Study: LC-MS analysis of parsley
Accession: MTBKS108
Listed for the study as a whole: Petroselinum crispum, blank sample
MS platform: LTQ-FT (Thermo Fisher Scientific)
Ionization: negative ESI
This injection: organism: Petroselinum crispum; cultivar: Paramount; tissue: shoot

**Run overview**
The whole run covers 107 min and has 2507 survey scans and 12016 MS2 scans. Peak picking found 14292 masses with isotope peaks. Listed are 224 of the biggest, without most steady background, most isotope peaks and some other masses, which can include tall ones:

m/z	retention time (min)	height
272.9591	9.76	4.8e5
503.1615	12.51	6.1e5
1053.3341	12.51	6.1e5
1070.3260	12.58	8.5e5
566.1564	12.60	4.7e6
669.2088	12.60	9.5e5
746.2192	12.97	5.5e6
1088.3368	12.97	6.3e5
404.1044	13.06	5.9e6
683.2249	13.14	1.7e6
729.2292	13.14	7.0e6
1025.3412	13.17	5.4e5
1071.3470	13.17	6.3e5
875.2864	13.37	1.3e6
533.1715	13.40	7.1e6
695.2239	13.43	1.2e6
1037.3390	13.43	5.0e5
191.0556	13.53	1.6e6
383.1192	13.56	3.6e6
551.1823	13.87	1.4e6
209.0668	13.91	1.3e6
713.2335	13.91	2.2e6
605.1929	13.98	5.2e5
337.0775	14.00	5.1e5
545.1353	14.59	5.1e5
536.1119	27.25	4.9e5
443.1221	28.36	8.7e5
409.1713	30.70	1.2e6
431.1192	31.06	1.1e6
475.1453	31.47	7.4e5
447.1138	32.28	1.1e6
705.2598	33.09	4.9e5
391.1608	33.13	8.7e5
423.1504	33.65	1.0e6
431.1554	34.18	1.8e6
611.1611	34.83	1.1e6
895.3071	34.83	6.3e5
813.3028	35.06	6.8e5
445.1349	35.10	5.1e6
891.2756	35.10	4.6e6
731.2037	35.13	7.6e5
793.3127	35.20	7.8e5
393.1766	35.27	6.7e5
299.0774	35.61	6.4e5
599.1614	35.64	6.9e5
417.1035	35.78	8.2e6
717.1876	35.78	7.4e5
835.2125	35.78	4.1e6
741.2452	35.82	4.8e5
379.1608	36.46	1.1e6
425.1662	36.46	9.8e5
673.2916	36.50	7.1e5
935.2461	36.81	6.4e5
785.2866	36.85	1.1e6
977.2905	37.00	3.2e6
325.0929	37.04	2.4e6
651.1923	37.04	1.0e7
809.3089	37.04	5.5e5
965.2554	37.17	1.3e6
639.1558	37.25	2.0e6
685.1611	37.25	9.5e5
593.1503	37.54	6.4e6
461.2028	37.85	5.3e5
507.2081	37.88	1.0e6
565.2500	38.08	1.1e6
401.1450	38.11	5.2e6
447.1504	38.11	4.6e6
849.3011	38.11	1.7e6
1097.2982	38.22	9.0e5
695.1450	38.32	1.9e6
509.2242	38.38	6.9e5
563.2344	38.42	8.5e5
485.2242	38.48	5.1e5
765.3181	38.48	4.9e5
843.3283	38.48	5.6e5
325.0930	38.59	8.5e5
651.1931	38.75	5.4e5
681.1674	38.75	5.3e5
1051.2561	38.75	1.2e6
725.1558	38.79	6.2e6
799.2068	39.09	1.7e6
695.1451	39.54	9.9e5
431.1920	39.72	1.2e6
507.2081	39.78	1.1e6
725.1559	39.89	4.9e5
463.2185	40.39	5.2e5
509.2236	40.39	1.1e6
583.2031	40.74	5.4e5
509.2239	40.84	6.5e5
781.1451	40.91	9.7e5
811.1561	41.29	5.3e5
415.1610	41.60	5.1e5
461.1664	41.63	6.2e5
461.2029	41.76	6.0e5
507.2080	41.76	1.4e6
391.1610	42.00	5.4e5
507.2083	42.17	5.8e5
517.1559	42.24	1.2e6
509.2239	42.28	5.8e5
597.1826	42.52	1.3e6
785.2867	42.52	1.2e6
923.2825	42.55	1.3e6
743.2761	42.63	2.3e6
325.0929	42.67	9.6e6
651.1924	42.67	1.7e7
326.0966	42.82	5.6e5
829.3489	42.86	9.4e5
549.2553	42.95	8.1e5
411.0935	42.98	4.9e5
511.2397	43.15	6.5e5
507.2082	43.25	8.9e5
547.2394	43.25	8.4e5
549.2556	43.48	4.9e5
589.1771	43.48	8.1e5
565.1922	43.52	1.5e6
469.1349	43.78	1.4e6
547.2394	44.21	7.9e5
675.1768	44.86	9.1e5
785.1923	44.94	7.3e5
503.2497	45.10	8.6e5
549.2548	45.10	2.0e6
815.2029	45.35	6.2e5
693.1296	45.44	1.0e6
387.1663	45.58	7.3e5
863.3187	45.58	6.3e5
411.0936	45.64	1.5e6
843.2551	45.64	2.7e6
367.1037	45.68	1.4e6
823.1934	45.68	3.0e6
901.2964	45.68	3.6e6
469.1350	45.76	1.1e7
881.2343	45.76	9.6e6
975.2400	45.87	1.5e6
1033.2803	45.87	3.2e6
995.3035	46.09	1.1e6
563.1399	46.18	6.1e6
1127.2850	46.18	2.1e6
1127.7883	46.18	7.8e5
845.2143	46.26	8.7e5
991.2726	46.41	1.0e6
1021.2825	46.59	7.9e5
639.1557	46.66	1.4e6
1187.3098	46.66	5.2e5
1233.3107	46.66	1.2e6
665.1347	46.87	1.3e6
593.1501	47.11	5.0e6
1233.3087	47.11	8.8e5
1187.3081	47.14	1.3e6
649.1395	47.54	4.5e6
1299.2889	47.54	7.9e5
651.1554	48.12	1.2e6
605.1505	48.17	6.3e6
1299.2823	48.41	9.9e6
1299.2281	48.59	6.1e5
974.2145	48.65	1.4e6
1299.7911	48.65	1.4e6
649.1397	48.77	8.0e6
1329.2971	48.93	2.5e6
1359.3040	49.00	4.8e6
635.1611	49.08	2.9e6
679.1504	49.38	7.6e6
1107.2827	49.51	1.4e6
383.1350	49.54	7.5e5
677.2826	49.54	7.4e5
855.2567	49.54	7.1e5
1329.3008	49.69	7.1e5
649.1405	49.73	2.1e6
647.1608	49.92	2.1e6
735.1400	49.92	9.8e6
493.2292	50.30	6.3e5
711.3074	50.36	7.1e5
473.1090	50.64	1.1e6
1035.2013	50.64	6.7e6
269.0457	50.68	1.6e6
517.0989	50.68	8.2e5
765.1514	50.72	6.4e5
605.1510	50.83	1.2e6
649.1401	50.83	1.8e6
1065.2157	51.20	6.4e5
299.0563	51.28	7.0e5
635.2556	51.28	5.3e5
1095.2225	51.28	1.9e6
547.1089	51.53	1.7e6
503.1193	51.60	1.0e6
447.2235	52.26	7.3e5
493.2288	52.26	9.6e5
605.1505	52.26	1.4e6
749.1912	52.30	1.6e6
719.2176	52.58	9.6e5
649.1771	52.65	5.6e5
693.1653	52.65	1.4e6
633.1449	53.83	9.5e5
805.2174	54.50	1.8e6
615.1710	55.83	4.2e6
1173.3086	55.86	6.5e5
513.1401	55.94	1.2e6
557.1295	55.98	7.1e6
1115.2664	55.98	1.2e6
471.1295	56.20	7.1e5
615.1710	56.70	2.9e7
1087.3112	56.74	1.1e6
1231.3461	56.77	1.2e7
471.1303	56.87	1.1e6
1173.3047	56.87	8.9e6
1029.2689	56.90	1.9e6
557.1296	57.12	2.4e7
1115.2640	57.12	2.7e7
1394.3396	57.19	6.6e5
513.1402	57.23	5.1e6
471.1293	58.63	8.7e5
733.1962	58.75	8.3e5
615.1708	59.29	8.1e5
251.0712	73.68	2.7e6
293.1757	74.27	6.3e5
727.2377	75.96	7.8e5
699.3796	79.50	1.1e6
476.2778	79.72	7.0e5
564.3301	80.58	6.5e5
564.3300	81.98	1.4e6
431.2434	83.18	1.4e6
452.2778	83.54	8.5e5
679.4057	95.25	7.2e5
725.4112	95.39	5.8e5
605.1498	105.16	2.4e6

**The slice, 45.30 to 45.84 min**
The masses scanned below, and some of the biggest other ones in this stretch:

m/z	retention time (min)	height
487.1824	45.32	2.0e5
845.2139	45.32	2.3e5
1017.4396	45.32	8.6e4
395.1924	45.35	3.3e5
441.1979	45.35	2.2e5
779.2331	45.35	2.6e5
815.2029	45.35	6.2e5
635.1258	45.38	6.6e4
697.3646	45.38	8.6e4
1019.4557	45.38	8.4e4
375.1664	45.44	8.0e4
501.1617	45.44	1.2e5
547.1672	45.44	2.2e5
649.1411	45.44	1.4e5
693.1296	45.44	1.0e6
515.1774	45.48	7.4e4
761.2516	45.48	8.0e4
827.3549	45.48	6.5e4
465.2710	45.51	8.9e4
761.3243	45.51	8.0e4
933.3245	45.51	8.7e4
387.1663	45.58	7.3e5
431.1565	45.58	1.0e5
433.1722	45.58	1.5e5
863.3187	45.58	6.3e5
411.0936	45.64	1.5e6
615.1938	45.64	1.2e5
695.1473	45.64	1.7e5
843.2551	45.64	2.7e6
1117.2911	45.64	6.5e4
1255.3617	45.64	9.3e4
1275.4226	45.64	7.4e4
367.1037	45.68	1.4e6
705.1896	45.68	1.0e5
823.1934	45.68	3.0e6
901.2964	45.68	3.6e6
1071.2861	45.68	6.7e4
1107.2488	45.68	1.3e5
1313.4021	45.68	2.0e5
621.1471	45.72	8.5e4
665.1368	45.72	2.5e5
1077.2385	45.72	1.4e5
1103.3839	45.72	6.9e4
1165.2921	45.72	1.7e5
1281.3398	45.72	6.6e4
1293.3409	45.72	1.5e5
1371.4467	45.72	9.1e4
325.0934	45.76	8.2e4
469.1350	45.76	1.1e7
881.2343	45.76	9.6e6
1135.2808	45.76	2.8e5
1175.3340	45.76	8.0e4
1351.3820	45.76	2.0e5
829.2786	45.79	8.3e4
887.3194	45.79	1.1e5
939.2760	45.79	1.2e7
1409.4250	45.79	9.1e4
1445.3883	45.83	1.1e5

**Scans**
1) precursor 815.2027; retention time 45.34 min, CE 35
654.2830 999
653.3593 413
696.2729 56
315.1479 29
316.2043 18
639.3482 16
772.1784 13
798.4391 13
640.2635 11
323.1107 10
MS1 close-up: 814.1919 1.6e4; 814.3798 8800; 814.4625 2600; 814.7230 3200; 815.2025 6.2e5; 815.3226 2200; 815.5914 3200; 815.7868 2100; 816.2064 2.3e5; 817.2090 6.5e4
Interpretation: Ion formula probably C38H39O20-. A better scan would help confirm this. Some main peaks are unassigned, so the spectrum may be mixed.

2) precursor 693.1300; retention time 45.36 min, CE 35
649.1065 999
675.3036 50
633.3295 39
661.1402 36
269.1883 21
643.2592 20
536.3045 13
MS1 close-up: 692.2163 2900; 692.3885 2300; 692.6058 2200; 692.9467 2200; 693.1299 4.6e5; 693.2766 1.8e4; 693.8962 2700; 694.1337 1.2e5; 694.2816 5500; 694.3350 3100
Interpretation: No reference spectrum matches. Formula candidates: C30H29O19- 0.80. Top candidate: [M-H]- of C30H30O19.

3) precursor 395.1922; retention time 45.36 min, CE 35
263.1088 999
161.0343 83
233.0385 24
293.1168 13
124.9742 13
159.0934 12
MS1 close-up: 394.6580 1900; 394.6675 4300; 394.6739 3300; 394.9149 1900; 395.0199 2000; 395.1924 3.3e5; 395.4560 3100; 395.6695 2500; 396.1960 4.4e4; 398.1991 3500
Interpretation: Ion formula probably C17H31O10-. This ion alone may not settle the call. Some main peaks are unassigned, so the spectrum may be mixed.

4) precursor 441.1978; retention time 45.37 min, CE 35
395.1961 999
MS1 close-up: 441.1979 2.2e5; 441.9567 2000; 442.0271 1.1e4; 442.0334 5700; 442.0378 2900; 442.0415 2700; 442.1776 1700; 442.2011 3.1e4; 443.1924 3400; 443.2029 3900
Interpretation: Ion formula probably C18H33O12-. A better scan would help confirm this.

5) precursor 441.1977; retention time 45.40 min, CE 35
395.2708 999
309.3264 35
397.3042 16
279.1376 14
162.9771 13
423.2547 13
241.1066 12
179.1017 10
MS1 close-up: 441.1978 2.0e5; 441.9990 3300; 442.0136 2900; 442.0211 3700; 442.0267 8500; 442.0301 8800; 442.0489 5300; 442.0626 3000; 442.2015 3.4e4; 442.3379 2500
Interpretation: Ion formula probably C18H33O12-. A better scan would help confirm this. Some main peaks are unassigned, so the spectrum may be mixed.

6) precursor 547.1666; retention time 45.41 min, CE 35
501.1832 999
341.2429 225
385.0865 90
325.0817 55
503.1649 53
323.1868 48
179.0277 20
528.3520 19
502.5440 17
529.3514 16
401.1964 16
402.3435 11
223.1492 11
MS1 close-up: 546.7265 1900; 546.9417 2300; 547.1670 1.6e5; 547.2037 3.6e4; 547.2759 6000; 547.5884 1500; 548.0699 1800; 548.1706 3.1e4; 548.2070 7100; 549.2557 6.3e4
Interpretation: Ion formula probably C23H31O15-. A better scan would help confirm this. Some main peaks are unassigned, so the spectrum may be mixed.

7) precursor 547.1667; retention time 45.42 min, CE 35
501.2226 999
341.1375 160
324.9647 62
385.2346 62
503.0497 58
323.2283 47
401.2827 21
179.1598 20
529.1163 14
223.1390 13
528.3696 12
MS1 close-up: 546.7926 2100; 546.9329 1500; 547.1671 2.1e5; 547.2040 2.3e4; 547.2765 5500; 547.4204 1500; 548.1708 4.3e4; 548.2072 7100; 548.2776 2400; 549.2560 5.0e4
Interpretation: Ion formula probably C23H31O15-. A better scan would help confirm this. Some main peaks are unassigned, so the spectrum may be mixed.

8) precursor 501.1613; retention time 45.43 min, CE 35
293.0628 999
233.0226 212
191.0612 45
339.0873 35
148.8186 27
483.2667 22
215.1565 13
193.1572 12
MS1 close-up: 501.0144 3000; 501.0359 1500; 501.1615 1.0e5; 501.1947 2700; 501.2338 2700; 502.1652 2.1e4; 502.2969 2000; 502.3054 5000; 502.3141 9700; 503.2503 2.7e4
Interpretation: Ion formula probably C22H29O13-. This ion alone may not settle the call. Some main peaks are unassigned, so the spectrum may be mixed.

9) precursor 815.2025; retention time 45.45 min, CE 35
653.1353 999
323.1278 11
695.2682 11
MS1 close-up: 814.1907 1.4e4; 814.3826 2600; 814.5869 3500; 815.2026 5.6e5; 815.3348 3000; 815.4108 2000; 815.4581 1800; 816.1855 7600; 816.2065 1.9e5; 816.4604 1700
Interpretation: Ion formula probably C38H39O20-.
Assigned peaks:
653.1353 = C28H29O18- loss of C10H10O2

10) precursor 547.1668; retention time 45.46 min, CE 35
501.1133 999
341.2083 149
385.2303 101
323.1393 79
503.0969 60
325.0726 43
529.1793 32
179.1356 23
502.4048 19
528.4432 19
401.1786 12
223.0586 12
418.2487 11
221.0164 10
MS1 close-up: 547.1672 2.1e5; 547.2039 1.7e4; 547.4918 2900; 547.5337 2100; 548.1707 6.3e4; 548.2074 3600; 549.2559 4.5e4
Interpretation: Ion formula probably C23H31O15-. A better scan would help confirm this. Some main peaks are unassigned, so the spectrum may be mixed.

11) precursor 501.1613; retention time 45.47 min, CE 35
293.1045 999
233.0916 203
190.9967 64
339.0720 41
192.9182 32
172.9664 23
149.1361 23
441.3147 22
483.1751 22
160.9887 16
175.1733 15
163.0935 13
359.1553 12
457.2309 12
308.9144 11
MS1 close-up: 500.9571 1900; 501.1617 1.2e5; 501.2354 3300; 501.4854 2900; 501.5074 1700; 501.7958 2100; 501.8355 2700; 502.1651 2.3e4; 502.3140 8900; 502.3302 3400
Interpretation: Ion formula probably C22H29O13-. This ion alone may not settle the call.

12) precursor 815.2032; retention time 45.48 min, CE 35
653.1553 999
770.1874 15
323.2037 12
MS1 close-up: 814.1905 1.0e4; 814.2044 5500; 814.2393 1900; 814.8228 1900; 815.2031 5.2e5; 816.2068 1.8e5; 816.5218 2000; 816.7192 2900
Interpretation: Likely formula C38H40O20 ([M-H]-, ion C38H39O20-).

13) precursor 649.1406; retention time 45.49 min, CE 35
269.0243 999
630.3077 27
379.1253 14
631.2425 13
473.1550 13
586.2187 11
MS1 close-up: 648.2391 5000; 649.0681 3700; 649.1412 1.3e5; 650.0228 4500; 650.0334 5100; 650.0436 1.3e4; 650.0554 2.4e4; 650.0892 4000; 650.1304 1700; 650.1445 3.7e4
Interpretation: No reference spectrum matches. Formula candidates: C29H29O17- 0.89.

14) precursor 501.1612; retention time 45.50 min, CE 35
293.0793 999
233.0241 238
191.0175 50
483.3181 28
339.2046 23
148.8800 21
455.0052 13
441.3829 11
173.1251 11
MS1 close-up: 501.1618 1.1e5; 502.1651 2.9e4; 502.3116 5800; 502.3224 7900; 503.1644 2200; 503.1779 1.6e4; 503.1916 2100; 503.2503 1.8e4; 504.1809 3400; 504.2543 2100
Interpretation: Ion formula probably C22H29O13-. This ion alone may not settle the call. Some main peaks are unassigned, so the spectrum may be mixed.

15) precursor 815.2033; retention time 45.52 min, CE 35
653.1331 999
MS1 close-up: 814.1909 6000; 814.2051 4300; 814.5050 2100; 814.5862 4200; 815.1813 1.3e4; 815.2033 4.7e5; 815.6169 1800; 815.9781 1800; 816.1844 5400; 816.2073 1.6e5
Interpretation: Ion formula probably C38H39O20-. A better scan would help confirm this.

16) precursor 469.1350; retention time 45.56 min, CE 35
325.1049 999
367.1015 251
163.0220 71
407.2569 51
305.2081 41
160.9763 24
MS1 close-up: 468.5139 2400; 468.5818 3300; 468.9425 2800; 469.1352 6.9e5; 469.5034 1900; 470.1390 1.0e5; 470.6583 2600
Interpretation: The ion is C21H25O12-. A better scan would help confirm this.

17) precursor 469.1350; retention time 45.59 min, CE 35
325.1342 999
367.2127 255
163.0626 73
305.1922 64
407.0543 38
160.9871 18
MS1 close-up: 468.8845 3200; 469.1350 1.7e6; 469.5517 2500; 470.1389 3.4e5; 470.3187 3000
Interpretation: The ion is C21H25O12-. A better scan would help confirm this. Some main peaks are unassigned, so the spectrum may be mixed.

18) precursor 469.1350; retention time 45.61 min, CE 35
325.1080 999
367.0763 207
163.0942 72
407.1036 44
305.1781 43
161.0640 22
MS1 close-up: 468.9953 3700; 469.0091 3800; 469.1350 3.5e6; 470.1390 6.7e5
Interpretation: Likely formula C21H26O12 ([M-H]-, ion C21H25O12-). A better scan would help confirm this.
Assigned peaks:
325.1080 = C19H17O5-

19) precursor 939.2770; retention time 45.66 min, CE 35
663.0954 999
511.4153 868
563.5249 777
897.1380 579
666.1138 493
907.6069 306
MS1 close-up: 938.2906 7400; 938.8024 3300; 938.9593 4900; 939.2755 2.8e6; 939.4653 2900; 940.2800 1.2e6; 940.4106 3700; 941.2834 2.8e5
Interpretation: Ion formula probably C42H51O24-. A better scan would help confirm this. Some main peaks are unassigned, so the spectrum may be mixed.

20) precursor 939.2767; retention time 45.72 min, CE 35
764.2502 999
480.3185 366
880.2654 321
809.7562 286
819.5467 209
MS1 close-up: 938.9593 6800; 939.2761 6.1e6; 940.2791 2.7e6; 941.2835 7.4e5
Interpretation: Ion formula probably C42H51O24-. A better scan would help confirm this.
Assigned peaks:
764.2502 = C36H44O18-•
880.2654 = C40H48O22-•

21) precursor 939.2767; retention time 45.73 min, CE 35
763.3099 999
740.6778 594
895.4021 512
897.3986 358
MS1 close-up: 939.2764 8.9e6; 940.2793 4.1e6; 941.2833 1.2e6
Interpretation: Ion formula probably C42H51O24-. A better scan would help confirm this. Some main peaks are unassigned, so the spectrum may be mixed.

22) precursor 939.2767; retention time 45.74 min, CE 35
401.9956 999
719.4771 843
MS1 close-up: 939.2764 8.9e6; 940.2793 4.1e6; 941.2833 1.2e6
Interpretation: Ion formula probably C42H51O24-. A better scan would help confirm this.

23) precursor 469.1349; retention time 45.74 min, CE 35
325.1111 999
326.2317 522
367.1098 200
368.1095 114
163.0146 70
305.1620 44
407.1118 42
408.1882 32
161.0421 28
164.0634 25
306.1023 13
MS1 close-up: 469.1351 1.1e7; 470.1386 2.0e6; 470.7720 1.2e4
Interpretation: The ion is C21H25O12-. A better scan would help confirm this.

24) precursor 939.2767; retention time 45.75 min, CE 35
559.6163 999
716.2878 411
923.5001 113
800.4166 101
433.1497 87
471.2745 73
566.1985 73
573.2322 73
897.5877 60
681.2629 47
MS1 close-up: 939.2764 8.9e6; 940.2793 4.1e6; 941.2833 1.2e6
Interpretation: Ion formula probably C42H51O24-. A better scan would help confirm this. Some main peaks are unassigned, so the spectrum may be mixed.

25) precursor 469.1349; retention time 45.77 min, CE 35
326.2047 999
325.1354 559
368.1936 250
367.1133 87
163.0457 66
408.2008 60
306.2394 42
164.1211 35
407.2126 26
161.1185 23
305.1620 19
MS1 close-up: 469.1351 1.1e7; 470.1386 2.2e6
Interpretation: The ion is C21H25O12-. A better scan would help confirm this. Some main peaks are unassigned, so the spectrum may be mixed.

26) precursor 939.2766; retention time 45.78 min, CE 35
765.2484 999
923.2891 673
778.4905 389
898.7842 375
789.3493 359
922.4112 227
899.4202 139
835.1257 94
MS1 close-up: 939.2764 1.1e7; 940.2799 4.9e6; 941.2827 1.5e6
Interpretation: Ion formula probably C42H51O24-. A better scan would help confirm this.

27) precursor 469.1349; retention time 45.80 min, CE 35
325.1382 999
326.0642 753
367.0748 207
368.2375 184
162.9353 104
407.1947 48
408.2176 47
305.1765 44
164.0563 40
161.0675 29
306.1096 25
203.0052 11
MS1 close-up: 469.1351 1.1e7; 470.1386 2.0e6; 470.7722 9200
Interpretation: The ion is C21H25O12-. A better scan would help confirm this. Some main peaks are unassigned, so the spectrum may be mixed.

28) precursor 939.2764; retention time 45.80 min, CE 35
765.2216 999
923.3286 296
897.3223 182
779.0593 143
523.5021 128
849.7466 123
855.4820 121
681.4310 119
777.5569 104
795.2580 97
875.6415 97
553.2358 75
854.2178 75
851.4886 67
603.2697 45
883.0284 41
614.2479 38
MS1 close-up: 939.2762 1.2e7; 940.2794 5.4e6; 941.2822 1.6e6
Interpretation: Ion formula probably C42H51O24-. A better scan would help confirm this. Some main peaks are unassigned, so the spectrum may be mixed.

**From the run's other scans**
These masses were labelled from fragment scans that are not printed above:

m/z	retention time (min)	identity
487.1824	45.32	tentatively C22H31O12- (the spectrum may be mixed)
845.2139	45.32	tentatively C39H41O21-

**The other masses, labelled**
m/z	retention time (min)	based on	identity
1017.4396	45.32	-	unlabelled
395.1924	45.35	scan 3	tentatively C17H31O10- (the spectrum may be mixed)
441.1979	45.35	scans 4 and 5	tentatively C18H33O12-
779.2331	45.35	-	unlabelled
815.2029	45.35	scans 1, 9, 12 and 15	probably C38H40O20 [M-H]-
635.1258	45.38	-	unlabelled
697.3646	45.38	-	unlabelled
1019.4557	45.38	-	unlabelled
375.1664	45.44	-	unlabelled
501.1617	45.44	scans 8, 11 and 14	tentatively C22H29O13- (the spectrum may be mixed)
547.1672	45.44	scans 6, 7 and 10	tentatively C23H31O15- (the spectrum may be mixed)
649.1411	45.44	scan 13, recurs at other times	unlabelled (perhaps background, or a peak's tail)
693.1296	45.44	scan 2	unlabelled
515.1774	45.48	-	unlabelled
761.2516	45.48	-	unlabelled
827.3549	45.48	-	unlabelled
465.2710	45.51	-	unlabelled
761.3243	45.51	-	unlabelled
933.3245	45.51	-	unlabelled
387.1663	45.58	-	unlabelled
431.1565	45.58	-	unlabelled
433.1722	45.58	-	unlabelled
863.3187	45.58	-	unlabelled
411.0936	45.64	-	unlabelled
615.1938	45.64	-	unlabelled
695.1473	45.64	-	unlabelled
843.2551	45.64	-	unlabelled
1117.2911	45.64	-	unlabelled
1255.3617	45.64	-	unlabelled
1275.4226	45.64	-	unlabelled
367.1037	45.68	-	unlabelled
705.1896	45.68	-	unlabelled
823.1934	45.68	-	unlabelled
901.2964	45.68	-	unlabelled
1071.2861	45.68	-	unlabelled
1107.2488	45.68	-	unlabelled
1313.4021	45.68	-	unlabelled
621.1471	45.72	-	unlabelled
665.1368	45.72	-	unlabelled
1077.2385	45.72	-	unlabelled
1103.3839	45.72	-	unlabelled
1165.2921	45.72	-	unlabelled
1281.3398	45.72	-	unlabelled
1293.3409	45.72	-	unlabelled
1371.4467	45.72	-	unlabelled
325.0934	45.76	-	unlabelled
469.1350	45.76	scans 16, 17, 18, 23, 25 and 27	probably C21H26O12 [M-H]-
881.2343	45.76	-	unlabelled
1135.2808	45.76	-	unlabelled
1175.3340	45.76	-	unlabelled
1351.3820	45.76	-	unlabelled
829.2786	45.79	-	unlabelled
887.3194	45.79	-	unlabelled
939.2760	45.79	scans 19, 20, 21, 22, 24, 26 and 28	tentatively C42H51O24- (the spectrum may be mixed)
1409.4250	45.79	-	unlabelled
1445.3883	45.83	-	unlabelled